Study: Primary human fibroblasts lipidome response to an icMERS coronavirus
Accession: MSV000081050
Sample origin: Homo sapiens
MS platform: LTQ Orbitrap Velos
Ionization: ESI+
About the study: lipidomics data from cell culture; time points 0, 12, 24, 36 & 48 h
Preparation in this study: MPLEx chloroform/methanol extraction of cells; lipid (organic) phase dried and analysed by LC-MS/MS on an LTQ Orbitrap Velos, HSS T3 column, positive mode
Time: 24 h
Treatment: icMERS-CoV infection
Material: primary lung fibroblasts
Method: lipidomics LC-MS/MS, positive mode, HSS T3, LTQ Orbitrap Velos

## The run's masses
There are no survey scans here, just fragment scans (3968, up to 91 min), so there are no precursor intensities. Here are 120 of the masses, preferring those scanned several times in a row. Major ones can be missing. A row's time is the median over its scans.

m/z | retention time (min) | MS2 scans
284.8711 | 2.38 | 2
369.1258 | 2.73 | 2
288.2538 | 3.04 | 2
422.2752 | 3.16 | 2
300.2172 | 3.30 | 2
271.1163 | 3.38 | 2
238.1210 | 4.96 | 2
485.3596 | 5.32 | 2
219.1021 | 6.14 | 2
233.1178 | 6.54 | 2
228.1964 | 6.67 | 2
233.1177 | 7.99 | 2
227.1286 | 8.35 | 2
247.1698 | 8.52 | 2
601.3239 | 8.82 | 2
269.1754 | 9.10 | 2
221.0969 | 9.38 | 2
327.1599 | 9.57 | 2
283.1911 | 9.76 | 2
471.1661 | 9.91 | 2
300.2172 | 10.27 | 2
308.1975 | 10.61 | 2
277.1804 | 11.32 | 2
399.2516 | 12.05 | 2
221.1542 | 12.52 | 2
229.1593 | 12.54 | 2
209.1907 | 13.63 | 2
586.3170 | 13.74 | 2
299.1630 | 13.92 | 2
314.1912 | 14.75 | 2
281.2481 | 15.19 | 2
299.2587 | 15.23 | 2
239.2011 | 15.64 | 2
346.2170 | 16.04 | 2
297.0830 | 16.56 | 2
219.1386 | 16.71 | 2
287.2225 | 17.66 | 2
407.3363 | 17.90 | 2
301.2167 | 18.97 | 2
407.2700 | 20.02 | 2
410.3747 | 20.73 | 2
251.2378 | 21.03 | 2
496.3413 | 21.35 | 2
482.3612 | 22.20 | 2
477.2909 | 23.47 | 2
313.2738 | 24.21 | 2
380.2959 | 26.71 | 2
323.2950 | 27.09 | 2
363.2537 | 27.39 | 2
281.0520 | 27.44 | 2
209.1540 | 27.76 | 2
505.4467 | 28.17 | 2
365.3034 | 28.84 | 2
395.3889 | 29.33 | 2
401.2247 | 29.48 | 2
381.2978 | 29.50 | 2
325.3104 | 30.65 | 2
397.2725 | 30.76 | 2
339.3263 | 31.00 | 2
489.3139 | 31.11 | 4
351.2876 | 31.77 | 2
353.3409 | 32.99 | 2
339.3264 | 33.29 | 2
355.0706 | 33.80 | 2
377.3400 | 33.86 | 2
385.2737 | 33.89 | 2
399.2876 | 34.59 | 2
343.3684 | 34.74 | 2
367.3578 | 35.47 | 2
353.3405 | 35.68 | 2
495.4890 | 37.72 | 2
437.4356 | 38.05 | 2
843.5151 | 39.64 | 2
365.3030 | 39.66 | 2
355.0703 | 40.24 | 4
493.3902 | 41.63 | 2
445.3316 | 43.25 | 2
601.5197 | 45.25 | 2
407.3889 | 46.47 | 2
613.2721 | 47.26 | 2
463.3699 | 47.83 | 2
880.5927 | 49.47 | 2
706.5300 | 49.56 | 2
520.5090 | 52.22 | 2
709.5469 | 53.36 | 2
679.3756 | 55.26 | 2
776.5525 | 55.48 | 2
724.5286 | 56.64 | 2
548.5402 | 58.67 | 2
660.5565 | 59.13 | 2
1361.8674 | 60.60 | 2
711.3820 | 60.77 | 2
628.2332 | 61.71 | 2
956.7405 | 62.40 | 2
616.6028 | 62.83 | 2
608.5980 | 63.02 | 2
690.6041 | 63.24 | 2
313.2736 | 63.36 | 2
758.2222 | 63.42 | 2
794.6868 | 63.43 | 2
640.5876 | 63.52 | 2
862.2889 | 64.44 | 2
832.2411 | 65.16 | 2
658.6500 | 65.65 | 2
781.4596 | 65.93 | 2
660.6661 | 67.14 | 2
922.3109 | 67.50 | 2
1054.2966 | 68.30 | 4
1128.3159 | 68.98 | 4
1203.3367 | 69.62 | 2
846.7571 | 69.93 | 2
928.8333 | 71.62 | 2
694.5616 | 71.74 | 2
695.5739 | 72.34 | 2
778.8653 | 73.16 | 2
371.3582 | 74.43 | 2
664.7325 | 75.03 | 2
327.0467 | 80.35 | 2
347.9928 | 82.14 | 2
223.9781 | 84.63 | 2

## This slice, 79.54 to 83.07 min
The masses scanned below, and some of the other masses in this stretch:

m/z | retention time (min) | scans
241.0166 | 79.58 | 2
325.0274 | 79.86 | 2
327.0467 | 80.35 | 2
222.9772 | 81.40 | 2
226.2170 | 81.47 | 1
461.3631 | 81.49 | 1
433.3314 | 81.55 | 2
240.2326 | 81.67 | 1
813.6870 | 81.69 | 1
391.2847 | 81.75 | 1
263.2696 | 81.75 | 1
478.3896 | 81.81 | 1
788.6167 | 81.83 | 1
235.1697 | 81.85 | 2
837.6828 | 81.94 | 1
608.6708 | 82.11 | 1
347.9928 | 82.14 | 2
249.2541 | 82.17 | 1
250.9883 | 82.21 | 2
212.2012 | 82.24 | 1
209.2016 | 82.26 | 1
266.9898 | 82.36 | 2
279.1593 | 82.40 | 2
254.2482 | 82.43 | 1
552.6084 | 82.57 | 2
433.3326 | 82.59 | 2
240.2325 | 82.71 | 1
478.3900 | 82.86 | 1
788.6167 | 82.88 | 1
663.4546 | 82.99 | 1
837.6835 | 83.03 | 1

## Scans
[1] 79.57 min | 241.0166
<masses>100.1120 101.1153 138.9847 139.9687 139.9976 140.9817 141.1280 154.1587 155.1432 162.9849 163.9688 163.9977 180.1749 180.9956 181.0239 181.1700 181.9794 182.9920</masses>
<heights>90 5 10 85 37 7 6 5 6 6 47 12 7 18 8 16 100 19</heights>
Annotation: Likely calcium adduct ion: CaC4H13N2O5S+.

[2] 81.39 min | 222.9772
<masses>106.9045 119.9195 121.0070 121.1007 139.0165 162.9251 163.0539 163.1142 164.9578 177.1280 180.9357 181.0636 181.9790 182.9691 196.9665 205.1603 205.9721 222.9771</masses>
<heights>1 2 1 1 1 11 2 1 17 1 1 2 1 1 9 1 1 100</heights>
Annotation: Likely inorganic or metal-containing ion.

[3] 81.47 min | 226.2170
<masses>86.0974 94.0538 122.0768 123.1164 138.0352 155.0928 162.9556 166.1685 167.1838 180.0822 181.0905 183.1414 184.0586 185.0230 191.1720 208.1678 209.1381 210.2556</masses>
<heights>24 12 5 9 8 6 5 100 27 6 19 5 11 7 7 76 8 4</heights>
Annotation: Best ion formula, uncertain: C14H28NO+. Much of the strong signal is not assigned to this ion.

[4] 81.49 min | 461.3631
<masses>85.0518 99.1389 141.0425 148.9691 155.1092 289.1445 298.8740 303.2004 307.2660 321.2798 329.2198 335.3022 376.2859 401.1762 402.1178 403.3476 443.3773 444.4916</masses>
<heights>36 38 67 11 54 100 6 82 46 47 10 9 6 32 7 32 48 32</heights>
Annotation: Best ion formula, uncertain: C29H49O4+. This scan alone may not settle the call. Much of the strong signal is not assigned to this ion.

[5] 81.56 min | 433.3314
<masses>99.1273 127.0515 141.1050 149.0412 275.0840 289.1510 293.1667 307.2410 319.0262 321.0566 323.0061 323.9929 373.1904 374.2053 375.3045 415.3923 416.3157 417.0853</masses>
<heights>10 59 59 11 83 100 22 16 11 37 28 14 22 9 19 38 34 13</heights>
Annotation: Best ion formula, uncertain: C27H45O4+. This scan alone may not settle the call. Much of the strong signal is not assigned to this ion.

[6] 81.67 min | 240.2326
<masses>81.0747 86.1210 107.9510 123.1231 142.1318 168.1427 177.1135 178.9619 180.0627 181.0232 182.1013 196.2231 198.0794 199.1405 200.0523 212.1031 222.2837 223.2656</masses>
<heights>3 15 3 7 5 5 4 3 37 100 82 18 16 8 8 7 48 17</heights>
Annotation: Best ion formula, uncertain: C15H30NO+. This scan alone may not settle the call. Much of the strong signal is not assigned to this ion.

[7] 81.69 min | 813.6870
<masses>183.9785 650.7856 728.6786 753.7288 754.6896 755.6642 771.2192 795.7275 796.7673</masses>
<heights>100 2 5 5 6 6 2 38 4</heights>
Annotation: Best ion formula, uncertain: C47H94N2O6P+. This scan alone may not settle the call.

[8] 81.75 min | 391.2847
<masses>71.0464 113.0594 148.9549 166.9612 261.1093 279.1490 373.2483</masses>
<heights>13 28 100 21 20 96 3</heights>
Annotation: Best ion formula, uncertain: C24H39O4+. Much of the strong signal is not assigned to this ion.

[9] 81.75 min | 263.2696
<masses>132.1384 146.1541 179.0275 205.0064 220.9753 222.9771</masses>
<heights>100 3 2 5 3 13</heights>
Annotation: Best ion formula, uncertain: C14H35N2O2+.
Fragment ions: 132.1384 C7H18NO+

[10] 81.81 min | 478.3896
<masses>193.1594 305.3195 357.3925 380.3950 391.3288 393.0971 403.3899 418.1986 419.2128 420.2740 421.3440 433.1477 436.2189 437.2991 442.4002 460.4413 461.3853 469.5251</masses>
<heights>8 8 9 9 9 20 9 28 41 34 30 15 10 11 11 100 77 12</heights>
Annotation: Best ion formula, uncertain: C29H52NO4+. Much of the strong signal is not assigned to this ion.

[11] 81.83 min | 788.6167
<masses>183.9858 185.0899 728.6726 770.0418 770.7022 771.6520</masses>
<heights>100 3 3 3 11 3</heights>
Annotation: Best ion formula, uncertain: C44H87NO8P+. Much of the strong signal is not assigned to this ion.

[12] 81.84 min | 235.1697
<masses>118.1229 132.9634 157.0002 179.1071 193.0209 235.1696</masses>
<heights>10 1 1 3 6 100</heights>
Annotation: Best ion formula, uncertain: C15H23O2+. This scan alone may not settle the call.

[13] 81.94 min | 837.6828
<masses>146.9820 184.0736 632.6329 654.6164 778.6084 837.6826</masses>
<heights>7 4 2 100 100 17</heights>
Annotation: Likely the lipid SM 42:1;O2 (C47H95N2O6P, [M+Na]+).
Fragment ions: 146.9820 C2H5NaO4P+ | 778.6084 C44H86NNaO6P+ | 837.6826 precursor

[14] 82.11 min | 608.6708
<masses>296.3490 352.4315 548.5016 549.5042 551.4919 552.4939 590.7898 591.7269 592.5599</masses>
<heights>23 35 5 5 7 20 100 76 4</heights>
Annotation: Likely inorganic or metal-containing ion. This scan alone may not settle the call.

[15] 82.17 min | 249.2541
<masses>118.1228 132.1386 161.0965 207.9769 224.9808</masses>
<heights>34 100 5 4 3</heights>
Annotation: Low-mass fragments fit 132.1386 C7H18NO+, 118.1228 C6H16NO+.

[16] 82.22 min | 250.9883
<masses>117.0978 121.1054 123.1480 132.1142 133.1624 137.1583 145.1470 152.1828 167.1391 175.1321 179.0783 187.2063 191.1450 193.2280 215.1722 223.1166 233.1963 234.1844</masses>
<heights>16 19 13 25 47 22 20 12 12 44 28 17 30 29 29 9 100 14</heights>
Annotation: Likely inorganic or metal-containing ion. This scan alone may not settle the call.

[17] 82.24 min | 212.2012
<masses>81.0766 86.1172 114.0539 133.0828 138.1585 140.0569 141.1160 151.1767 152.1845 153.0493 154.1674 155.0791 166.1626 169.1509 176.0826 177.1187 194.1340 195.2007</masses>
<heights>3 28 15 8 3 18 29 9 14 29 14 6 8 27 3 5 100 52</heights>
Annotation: Best ion formula, uncertain: C13H26NO+. Much of the strong signal is not assigned to this ion.

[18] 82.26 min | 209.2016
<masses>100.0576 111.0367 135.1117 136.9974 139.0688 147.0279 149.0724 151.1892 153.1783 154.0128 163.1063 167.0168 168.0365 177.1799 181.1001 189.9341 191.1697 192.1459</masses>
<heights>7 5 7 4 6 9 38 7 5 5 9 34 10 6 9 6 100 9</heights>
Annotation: The ion is C13H25N2+. This scan alone may not settle the call. Much of the strong signal is not assigned to this ion.

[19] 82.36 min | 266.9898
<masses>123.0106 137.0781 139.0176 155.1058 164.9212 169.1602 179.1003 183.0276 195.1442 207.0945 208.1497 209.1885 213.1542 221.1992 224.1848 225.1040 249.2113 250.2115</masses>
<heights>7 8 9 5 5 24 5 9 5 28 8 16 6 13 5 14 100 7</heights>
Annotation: Likely inorganic or metal-containing ion. This scan alone may not settle the call.

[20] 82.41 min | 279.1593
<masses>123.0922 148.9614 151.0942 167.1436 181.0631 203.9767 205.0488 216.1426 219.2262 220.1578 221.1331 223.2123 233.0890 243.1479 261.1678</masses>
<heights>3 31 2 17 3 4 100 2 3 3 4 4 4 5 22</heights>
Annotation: The ion is C16H23O4+. This scan alone may not settle the call. Much of the strong signal is not assigned to this ion.

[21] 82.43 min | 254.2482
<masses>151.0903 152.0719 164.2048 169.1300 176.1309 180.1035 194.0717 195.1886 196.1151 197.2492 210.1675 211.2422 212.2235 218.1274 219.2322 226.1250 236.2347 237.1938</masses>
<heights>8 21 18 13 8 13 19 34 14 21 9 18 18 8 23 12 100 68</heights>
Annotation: Best ion formula, uncertain: C16H32NO+. Much of the strong signal is not assigned to this ion.

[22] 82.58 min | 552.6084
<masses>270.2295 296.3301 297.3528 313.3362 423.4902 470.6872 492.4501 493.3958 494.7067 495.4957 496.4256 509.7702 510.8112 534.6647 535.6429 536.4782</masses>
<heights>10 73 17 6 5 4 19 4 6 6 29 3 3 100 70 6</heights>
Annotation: Best ion formula, uncertain: C37H78NO+.

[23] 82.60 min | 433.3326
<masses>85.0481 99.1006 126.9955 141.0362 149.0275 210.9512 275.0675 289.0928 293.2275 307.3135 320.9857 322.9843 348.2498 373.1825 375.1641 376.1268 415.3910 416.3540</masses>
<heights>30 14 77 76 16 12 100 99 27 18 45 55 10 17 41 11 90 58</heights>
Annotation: Best ion formula, uncertain: C27H45O4+. This scan alone may not settle the call. Much of the strong signal is not assigned to this ion.

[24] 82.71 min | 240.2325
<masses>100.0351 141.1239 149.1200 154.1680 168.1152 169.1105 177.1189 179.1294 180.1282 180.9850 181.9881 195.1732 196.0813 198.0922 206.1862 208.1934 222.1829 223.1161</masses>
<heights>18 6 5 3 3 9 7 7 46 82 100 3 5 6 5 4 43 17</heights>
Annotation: Best ion formula, uncertain: C15H30NO+. Much of the strong signal is not assigned to this ion.

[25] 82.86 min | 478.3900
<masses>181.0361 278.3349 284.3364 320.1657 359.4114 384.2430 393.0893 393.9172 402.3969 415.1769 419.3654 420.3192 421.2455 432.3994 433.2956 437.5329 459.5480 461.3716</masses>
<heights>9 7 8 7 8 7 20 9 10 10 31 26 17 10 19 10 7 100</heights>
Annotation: Best ion formula, uncertain: C29H52NO4+. Much of the strong signal is not assigned to this ion.

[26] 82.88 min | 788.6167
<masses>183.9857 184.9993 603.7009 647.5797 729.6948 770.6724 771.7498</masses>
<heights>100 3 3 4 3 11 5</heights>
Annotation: Best ion formula, uncertain: C44H87NO8P+. This scan alone may not settle the call. Much of the strong signal is not assigned to this ion.

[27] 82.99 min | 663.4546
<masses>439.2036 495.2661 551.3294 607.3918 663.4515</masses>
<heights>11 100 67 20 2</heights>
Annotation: Likely Tris(2,4-di-tert-butylphenyl)phosphate, CC(C)(C)c1ccc(OP(=O)(Oc2ccc(C(C)(C)C)cc2C(C)(C)C)Oc2ccc(C(C)(C)C)cc2C(C)(C)C)c(C(C)(C)C)c1 (C42H63O4P, [M+H]+).
Fragment ions: 439.2036 C26H32O4P+ | 495.2661 C30H40O4P+ | 551.3294 C34H48O4P+ | 607.3918 C38H56O4P+ | 663.4515 precursor
Possible structures for C42H63O4P [M+H]+ (probability): Tris(2,4-di-tert-butylphenyl)phosphate, CC(C)(C)c1ccc(OP(=O)(Oc2ccc(C(C)(C)C)cc2C(C)(C)C)Oc2ccc(C(C)(C)C)cc2C(C)(C)C)c(C(C)(C)C)c1: 80% | tris(3,5-ditert-butylphenyl) phosphate, CC(C)(C)c1cc(OP(=O)(Oc2cc(C(C)(C)C)cc(C(C)(C)C)c2)Oc2cc(C(C)(C)C)cc(C(C)(C)C)c2)cc(C(C)(C)C)c1: 4% | none of these: 16%

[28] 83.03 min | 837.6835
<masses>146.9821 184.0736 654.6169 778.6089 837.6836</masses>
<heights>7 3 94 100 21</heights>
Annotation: Likely the lipid SM 42:1;O2 (C47H95N2O6P, [M+Na]+).
Fragment ions: 146.9821 C2H5NaO4P+ | 778.6089 C44H86NNaO6P+ | 837.6836 precursor

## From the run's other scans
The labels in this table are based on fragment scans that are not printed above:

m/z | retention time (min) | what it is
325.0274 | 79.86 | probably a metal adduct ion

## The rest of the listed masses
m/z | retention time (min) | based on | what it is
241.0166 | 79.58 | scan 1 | probably a calcium adduct ion
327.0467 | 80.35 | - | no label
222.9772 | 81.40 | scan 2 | probably an inorganic or metal-containing ion
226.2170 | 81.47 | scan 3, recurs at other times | tentatively C14H28NO+ (the spectrum may be mixed) (perhaps background, or a peak's tail)
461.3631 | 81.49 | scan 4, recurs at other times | tentatively C29H49O4+ (the spectrum may be mixed) (perhaps background, or a peak's tail)
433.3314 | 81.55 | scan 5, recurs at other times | tentatively C27H45O4+ (the spectrum may be mixed) (perhaps background, or a peak's tail)
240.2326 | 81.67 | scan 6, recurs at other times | tentatively C15H30NO+ (the spectrum may be mixed) (perhaps background, or a peak's tail)
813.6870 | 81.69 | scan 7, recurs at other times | tentatively C47H94N2O6P+ (perhaps background, or a peak's tail)
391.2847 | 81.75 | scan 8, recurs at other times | tentatively C24H39O4+ (the spectrum may be mixed) (perhaps background, or a peak's tail)
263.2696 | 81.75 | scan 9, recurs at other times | tentatively C14H35N2O2+ (perhaps background, or a peak's tail)
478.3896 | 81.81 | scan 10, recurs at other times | tentatively C29H52NO4+ (the spectrum may be mixed) (perhaps background, or a peak's tail)
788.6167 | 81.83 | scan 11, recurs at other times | tentatively C44H87NO8P+ (the spectrum may be mixed) (perhaps background, or a peak's tail)
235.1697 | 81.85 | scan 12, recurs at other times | tentatively C15H23O2+ (perhaps background, or a peak's tail)
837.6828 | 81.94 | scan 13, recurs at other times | likely SM 42:1;O2, C47H95N2O6P [M+Na]+ (perhaps background, or a peak's tail)
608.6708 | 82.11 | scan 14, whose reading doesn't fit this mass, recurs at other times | no label (perhaps background, or a peak's tail)
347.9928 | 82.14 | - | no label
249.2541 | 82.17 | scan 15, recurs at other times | no label (perhaps background, or a peak's tail)
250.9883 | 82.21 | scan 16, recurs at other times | probably an inorganic or metal-containing ion (perhaps background, or a peak's tail)
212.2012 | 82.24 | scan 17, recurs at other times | tentatively C13H26NO+ (the spectrum may be mixed) (perhaps background, or a peak's tail)
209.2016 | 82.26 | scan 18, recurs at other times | probably C13H25N2+ (the spectrum may be mixed) (perhaps background, or a peak's tail)
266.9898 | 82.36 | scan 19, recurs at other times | probably an inorganic or metal-containing ion (perhaps background, or a peak's tail)
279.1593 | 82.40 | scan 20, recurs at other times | probably C16H23O4+ (the spectrum may be mixed) (perhaps background, or a peak's tail)
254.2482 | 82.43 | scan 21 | tentatively C16H32NO+ (the spectrum may be mixed)
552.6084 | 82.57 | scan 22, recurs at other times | tentatively C37H78NO+ (perhaps background, or a peak's tail)
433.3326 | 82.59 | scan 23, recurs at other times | tentatively C27H45O4+ (the spectrum may be mixed) (perhaps background, or a peak's tail)
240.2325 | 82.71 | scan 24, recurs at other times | tentatively C15H30NO+ (the spectrum may be mixed) (perhaps background, or a peak's tail)
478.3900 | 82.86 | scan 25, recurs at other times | tentatively C29H52NO4+ (the spectrum may be mixed) (perhaps background, or a peak's tail)
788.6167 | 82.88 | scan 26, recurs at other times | tentatively C44H87NO8P+ (the spectrum may be mixed) (perhaps background, or a peak's tail)
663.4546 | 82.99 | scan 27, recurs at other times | likely Tris(2,4-di-tert-butylphenyl)phosphate, C42H63O4P [M+H]+, usually a lab contaminant (perhaps background, or a peak's tail)
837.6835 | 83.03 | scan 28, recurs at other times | likely SM 42:1;O2, C47H95N2O6P [M+Na]+ (perhaps background, or a peak's tail)